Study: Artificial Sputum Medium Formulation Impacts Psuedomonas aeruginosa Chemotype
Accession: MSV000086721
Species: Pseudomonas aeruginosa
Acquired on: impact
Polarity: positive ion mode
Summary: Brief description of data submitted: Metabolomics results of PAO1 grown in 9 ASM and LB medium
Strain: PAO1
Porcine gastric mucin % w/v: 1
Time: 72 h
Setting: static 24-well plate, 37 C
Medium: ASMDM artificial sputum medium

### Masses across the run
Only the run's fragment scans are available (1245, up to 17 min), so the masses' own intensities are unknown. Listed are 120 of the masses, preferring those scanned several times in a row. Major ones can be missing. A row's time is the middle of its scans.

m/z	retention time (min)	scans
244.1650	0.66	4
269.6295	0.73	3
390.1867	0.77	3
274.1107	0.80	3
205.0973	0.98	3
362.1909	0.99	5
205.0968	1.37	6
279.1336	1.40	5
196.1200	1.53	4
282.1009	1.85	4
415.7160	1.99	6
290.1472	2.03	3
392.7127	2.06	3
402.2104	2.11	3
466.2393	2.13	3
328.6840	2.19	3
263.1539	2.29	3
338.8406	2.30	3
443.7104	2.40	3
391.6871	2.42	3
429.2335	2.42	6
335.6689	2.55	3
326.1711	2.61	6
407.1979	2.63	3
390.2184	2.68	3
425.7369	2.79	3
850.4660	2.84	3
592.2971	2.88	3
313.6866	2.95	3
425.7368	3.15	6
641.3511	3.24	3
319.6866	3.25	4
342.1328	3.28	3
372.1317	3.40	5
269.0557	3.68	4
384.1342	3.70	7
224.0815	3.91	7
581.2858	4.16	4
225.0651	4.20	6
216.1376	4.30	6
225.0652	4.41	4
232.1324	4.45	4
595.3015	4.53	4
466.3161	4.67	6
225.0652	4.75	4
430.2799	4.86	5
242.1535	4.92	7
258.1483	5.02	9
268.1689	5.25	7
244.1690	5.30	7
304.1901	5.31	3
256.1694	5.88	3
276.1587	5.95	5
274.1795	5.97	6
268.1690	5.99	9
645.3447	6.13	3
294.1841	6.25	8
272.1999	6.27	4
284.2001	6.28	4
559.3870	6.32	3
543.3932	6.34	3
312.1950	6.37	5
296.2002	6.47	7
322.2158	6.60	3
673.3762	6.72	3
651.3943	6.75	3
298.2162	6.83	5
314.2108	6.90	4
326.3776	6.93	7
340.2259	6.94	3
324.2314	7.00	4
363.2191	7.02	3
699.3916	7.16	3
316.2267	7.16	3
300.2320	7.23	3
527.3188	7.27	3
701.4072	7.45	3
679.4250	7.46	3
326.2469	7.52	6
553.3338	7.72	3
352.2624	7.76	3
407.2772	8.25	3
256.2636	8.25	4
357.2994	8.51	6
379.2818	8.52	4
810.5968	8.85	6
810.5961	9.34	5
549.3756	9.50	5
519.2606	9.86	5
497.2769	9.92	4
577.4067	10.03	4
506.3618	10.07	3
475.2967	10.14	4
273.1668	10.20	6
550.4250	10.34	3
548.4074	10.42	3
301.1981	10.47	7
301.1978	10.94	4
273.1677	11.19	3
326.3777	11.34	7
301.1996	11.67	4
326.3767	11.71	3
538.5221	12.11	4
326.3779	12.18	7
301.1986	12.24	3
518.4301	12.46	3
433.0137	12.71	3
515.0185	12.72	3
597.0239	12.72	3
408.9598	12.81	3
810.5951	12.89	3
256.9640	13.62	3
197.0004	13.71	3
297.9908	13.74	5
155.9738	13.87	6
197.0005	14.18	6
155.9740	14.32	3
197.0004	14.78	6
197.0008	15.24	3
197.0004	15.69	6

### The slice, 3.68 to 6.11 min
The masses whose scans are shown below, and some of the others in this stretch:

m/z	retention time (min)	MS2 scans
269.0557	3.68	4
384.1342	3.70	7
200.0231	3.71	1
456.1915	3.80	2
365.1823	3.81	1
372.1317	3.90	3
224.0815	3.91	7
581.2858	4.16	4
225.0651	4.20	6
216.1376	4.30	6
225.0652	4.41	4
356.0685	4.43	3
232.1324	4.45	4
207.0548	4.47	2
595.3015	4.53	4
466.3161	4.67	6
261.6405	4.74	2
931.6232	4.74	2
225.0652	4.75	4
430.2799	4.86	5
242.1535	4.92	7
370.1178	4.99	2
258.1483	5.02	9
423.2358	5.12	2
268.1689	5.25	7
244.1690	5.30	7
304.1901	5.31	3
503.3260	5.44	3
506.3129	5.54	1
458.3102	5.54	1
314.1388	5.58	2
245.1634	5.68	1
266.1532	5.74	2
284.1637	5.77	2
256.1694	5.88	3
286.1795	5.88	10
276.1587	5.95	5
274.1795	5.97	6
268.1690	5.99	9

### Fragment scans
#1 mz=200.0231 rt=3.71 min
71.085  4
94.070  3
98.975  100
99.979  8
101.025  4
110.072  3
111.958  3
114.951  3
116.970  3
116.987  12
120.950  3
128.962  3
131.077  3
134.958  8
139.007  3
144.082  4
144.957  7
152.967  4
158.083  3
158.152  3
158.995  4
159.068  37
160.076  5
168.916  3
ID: Likely inorganic or metal-containing ion. Confidence 0.80.

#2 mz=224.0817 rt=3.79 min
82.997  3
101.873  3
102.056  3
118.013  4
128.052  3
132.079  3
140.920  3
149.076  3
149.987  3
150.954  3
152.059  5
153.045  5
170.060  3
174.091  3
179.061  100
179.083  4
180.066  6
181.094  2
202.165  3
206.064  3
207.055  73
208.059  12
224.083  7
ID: Likely phenazine-1-carboxamide, NC(=O)c1cccc2nc3ccccc3nc12 (C13H9N3O, [M+H]+). A better scan would help confirm this. Confidence 0.89.
Assigned peaks:
179.061 C12H7N2+ (CH3NO lost)
207.055 C13H7N2O+ (NH3 lost)
224.083 C13H10N3O+ precursor
Chance of each structure for C13H9N3O [M+H]+:
phenazine-1-carboxamide, NC(=O)c1cccc2nc3ccccc3nc12 (89%)
something else (11%)

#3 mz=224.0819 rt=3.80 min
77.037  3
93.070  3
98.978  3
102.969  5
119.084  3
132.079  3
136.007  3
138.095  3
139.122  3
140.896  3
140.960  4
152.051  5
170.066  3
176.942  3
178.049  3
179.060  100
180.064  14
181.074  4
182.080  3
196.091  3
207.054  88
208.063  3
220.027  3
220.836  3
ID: Likely phenazine-1-carboxamide, NC(=O)c1cccc2nc3ccccc3nc12 (C13H9N3O, [M+H]+). A better scan would help confirm this. Confidence 0.88.
Assigned peaks:
179.060 C12H7N2+ (CH3NO lost)
181.074 C12H9N2+ (HNCO lost)
207.054 C13H7N2O+ (NH3 lost)
Chance of each structure for C13H9N3O [M+H]+:
phenazine-1-carboxamide, NC(=O)c1cccc2nc3ccccc3nc12 (88%)
something else (12%)

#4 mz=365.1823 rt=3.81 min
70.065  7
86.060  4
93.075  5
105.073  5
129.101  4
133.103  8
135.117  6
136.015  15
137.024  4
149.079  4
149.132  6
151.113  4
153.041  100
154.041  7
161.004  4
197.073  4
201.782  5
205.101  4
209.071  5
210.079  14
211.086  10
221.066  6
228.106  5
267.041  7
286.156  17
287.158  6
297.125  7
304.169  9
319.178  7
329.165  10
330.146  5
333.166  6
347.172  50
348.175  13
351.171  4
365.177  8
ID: Candidate ion formulas, none certain: C22H25N2O3+ 0.42. Losses from the precursor: H2O to 347.172. Small ions: 149.132 C11H17+, 135.117 C10H15+, 70.065 C4H8N+.

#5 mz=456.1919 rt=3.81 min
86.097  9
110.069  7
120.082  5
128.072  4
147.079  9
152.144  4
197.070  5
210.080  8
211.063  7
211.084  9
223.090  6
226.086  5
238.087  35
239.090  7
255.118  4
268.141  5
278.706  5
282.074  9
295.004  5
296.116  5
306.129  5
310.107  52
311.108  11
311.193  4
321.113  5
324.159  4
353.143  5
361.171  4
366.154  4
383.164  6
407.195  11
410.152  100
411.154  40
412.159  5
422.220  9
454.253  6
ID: Tentative composition C24H27FN3O5+. A better scan would help confirm this. Confidence 0.72.
Assigned peaks:
86.097 C5H12N+
120.082 C5H11FNO+
147.079 C10H11O+
197.070 C12H9N2O+
223.090 C16H12F+
238.087 C12H13FNO3+
255.118 C17H16FO+
296.116 C17H15FN3O+
361.171 C23H22FN2O+ (CH5NO4 lost)
383.164 C23H24FO4+ (CH3N3O lost)
407.195 C24H27N2O4+ (FNO lost)
410.152 C22H21FN3O4+ (C2H6O lost)

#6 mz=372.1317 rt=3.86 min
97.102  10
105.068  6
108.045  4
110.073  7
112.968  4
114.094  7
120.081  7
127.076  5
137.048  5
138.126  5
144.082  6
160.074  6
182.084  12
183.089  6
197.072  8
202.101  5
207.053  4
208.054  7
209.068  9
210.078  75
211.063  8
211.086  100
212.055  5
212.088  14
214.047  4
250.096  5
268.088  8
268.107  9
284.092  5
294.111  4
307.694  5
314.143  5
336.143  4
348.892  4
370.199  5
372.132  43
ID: Tentative composition C20H17F3N3O+. Confidence 0.52.
Assigned peaks:
105.068 C8H9+
108.045 C6H6NO+
144.082 C7H11FNO+
160.074 C10H10NO+
207.053 C13H7N2O+
210.078 C13H10N2O+•
211.086 C13H11N2O+
214.047 C10H7F3NO+
250.096 C15H12N3O+
268.088 C15H11FN3O+
372.132 C20H17F3N3O+ precursor
Chance of each structure for C20H16F3N3O [M+H]+:
O=C(Nc1cccc(C(F)(F)F)c1)c1ccccc1NCc1ccncc1 (40%)
something else (60%)

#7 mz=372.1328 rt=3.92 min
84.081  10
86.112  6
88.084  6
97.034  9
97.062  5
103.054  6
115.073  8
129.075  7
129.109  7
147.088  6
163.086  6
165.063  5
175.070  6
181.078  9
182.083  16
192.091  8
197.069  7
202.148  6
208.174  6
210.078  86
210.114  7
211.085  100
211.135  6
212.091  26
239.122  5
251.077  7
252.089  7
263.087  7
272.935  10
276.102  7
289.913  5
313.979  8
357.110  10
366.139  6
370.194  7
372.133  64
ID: Tentative composition C20H17F3N3O+. A better scan would help confirm this. Confidence 0.71.
Assigned peaks:
84.081 C5H10N+
163.086 C9H11N2O+
165.063 C6H8F3N2+
181.078 C9H10FN2O+
192.091 C10H11FN3+
197.069 C12H9N2O+
210.078 C13H10N2O+•
211.085 C13H11N2O+
251.077 C13H10F3N2+
263.087 C18H12FO+
372.133 C20H17F3N3O+ precursor
Chance of each structure for C20H16F3N3O [M+H]+:
O=C(Nc1cccc(C(F)(F)F)c1)c1ccccc1NCc1ccncc1 (29%)
something else (71%)

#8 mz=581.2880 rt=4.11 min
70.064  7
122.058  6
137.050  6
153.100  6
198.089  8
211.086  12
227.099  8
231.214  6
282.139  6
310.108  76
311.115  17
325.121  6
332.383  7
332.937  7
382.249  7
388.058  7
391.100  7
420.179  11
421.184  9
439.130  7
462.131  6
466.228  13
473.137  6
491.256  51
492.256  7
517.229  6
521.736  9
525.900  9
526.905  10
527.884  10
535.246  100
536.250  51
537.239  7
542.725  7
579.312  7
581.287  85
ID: Losses from the precursor: C2H6O to 535.246. Small ions: 70.064 C4H8N+.

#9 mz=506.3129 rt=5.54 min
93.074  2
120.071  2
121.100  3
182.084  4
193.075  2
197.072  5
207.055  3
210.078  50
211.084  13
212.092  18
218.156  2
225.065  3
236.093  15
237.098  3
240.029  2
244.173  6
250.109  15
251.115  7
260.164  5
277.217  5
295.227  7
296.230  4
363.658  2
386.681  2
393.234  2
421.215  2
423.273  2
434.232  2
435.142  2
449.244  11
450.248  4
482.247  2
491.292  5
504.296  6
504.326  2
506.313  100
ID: Candidate ion formulas, none certain: C25H48NO7S+ 0.16. Small ions: 121.100 C9H13+.

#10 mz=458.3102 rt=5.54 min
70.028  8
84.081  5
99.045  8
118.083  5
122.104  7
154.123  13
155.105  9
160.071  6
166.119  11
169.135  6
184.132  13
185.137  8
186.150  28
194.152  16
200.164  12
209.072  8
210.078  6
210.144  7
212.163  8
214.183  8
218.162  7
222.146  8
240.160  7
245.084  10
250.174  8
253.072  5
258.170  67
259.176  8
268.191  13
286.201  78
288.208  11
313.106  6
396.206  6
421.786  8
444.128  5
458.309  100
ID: Small ions: 84.081 C5H10N+, 70.028 C3H4NO+.

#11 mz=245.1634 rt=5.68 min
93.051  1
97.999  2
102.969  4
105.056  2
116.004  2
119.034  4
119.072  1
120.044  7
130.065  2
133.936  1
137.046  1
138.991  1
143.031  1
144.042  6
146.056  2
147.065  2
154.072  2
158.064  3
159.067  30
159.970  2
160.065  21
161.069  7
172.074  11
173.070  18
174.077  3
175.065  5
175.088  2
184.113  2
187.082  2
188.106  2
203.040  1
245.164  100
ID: Tentative composition C15H21N2O+. Confidence 0.52.
Assigned peaks:
120.044 C7H6NO+
130.065 C9H8N+
159.067 C10H9NO+•
172.074 C11H10NO+ (C4H11N lost)
173.070 C10H9N2O+ (C5H12 lost)
188.106 C12H14NO+ (C3H7N lost)
245.164 C15H21N2O+ precursor

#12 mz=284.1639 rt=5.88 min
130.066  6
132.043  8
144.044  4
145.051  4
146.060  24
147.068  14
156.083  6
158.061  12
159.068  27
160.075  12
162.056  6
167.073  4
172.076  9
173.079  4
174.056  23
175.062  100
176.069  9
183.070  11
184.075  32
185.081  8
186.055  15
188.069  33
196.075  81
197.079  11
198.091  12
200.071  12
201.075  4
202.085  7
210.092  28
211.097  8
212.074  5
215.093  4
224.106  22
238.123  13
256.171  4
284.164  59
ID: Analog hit: a known compound | CCCCCC=CCc1c(C)c(O)c2ccccc2[n+]1[O-] | [M+H]+ | delta -2.0157 | -H2. (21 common, 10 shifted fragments) Ion C18H22NO2+, neutral C18H21NO2. The formula is firmer than the structure.
Assigned peaks:
130.066 C9H8N+
132.043 C8H6NO+
144.044 C9H6NO+
146.060 C9H8NO+
159.068 C10H9NO+•
160.075 C10H10NO+
172.076 C11H10NO+
175.062 C10H9NO2+•
176.069 C10H10NO2+
184.075 C12H10NO+
186.055 C11H8NO2+ (C7H14 lost)
188.069 C11H10NO2+ (C7H12 lost)
196.075 C13H10NO+ (C5H12O lost)
198.091 C13H12NO+ (C5H10O lost)
200.071 C12H10NO2+ (C6H12 lost)
202.085 C12H12NO2+ (C6H10 lost)
224.106 C15H14NO+ (C3H8O lost)
238.123 C16H16NO+ (C2H6O lost)
284.164 C18H22NO2+ precursor

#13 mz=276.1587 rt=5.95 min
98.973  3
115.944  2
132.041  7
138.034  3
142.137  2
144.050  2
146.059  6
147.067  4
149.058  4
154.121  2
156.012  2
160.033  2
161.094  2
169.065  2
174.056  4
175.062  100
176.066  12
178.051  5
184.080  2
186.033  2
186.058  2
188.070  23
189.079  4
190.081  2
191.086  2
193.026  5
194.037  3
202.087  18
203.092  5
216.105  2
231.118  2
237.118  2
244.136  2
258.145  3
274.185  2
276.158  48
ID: Likely formula C16H21NO3 ([M+H]+, ion C16H22NO3+). Confidence 0.95.
Assigned peaks:
146.059 C9H8NO+
149.058 C9H9O2+
175.062 C10H9NO2+•
188.070 C11H10NO2+ (C5H12O lost)
202.087 C12H12NO2+ (C4H10O lost)
276.158 C16H22NO3+ precursor
Chance of each structure for C16H21NO3 [M+H]+:
CCCCCCCc1c(O)c(O)c2ccccc2[n+]1[O-] (in silico) (10%)
3-hydroxy-2-(7-hydroxyheptyl)-1H-quinolin-4-one, OCCCCCCCc1nc2ccccc2c(O)c1O (in silico) (3%)
something else (87%)

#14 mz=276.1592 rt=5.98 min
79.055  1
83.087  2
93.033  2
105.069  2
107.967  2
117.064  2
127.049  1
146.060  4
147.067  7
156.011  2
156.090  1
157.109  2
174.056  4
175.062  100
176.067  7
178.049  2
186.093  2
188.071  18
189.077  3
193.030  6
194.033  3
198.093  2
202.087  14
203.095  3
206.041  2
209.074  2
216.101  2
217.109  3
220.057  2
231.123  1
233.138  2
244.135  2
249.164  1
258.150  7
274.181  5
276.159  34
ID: Likely formula C16H21NO3 ([M+H]+, ion C16H22NO3+). Confidence 0.95.
Assigned peaks:
175.062 C10H9NO2+•
188.071 C11H10NO2+ (C5H12O lost)
202.087 C12H12NO2+ (C4H10O lost)
276.159 C16H22NO3+ precursor
Chance of each structure for C16H21NO3 [M+H]+:
CCCCCCCc1c(O)c(O)c2ccccc2[n+]1[O-] (in silico) (10%)
3-hydroxy-2-(7-hydroxyheptyl)-1H-quinolin-4-one, OCCCCCCCc1nc2ccccc2c(O)c1O (in silico) (3%)
something else (87%)

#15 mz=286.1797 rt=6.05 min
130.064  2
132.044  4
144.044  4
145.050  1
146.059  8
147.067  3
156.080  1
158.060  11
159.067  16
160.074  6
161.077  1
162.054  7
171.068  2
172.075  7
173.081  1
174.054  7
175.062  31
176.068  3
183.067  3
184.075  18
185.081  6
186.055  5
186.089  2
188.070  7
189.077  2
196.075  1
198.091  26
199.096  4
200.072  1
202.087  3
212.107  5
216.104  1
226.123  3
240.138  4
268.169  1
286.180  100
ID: C18H23NO2, [M+H]+, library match (level 2). SMILES [O-][n+]1c(CC=CCCCCC)c(C)c(O)c2ccccc21.
Assigned peaks:
130.064 C9H8N+
132.044 C8H6NO+
144.044 C9H6NO+
146.059 C9H8NO+
156.080 C11H10N+
158.060 C10H8NO+
159.067 C10H9NO+•
160.074 C10H10NO+
162.054 C9H8NO2+
172.075 C11H10NO+
174.054 C10H8NO2+ (*c1c(C)c(O)c2ccccc2[n+]1[O-])
175.062 C10H9NO2+•
183.067 C12H9NO+•
184.075 C12H10NO+
186.055 C11H8NO2+
188.070 C11H10NO2+ (*Cc1c(C)c(O)c2ccccc2[n+]1[O-])
198.091 C13H12NO+ (C5H12O lost)
212.107 C14H14NO+ (C4H10O lost)
226.123 C15H16NO+ (C3H8O lost)
240.138 C16H18NO+ (C2H6O lost)
268.169 C18H22NO+ (H2O lost)
286.180 C18H24NO2+ precursor

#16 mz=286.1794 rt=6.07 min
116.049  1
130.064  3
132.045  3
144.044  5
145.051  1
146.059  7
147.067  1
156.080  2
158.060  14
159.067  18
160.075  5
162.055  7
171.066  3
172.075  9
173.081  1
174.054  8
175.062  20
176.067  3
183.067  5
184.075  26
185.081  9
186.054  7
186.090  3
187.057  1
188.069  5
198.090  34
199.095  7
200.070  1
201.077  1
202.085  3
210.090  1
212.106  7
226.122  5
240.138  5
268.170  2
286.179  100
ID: [M+H]+ of C18H23NO2; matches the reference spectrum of CCCCCC=CCc1c(C)c(O)c2ccccc2[n+]1[O-].
Assigned peaks:
116.049 C8H6N+
130.064 C9H8N+
132.045 C8H6NO+
144.044 C9H6NO+
146.059 C9H8NO+
156.080 C11H10N+
158.060 C10H8NO+
159.067 C10H9NO+•
160.075 C10H10NO+
162.055 C9H8NO2+
172.075 C11H10NO+
174.054 C10H8NO2+ (*c1c(C)c(O)c2ccccc2[n+]1[O-])
175.062 C10H9NO2+•
183.067 C12H9NO+•
184.075 C12H10NO+
185.081 C12H11NO+•
186.054 C11H8NO2+
186.090 C12H12NO+
188.069 C11H10NO2+ (*Cc1c(C)c(O)c2ccccc2[n+]1[O-])
198.090 C13H12NO+ (C5H12O lost)
202.085 C12H12NO2+ (C6H12 lost)
212.106 C14H14NO+ (C4H10O lost)
226.122 C15H16NO+ (C3H8O lost)
240.138 C16H18NO+ (C2H6O lost)
268.170 C18H22NO+ (H2O lost)
286.179 C18H24NO2+ precursor

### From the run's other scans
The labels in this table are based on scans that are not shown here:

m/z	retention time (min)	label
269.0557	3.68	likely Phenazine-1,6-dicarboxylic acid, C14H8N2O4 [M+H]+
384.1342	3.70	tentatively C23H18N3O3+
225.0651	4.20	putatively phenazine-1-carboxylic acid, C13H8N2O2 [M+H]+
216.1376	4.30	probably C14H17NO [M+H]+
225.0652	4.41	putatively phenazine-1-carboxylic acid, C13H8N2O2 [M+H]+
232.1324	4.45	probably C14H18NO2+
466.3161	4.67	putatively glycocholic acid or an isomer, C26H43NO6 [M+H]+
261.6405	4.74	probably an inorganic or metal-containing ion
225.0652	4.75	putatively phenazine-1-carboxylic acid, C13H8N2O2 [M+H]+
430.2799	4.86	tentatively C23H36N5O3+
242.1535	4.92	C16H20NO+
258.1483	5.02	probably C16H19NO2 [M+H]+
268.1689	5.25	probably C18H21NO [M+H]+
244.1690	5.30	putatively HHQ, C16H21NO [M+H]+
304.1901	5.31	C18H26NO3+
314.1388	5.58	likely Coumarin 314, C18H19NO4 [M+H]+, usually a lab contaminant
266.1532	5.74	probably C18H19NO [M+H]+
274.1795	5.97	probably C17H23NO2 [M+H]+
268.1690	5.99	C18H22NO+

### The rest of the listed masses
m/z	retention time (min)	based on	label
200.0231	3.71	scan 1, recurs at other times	probably an inorganic or metal-containing ion (perhaps background, or a peak's tail)
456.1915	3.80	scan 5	tentatively C24H27FN3O5+
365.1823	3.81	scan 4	no label
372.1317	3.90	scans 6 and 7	tentatively C20H17F3N3O+
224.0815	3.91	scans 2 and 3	likely phenazine-1-carboxamide, C13H9N3O [M+H]+
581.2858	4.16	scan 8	no label
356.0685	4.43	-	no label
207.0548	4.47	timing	probably [M+H-H2O]+ of the molecule that gives 225.0652 (putatively phenazine-1-carboxylic acid)
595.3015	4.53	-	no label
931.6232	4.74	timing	probably [2M+H]+ of the molecule that gives 466.3161 (putatively glycocholic acid or an isomer)
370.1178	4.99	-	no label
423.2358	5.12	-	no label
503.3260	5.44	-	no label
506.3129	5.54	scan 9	no label
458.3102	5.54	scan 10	no label
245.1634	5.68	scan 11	tentatively C15H21N2O+
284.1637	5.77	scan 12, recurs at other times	probably C18H21NO2 [M+H]+ (perhaps background, or a peak's tail)
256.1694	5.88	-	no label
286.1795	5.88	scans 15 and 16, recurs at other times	putatively CCCCCC=CCc1c(C)c(O)c2ccccc2[n+]1[O-], C18H23NO2 [M+H]+ (perhaps background, or a peak's tail)
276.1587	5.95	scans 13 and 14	probably C16H21NO3 [M+H]+

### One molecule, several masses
- At 4.41 min, 2 masses probably come from one molecule, putatively phenazine-1-carboxylic acid (C13H8N2O2): 225.0652 [M+H]+ and 207.0548 [M+H-H2O]+.
- At 4.67 min, 2 masses probably come from one molecule, putatively glycocholic acid or an isomer (C26H43NO6): 466.3161 [M+H]+ and 931.6232 [2M+H]+.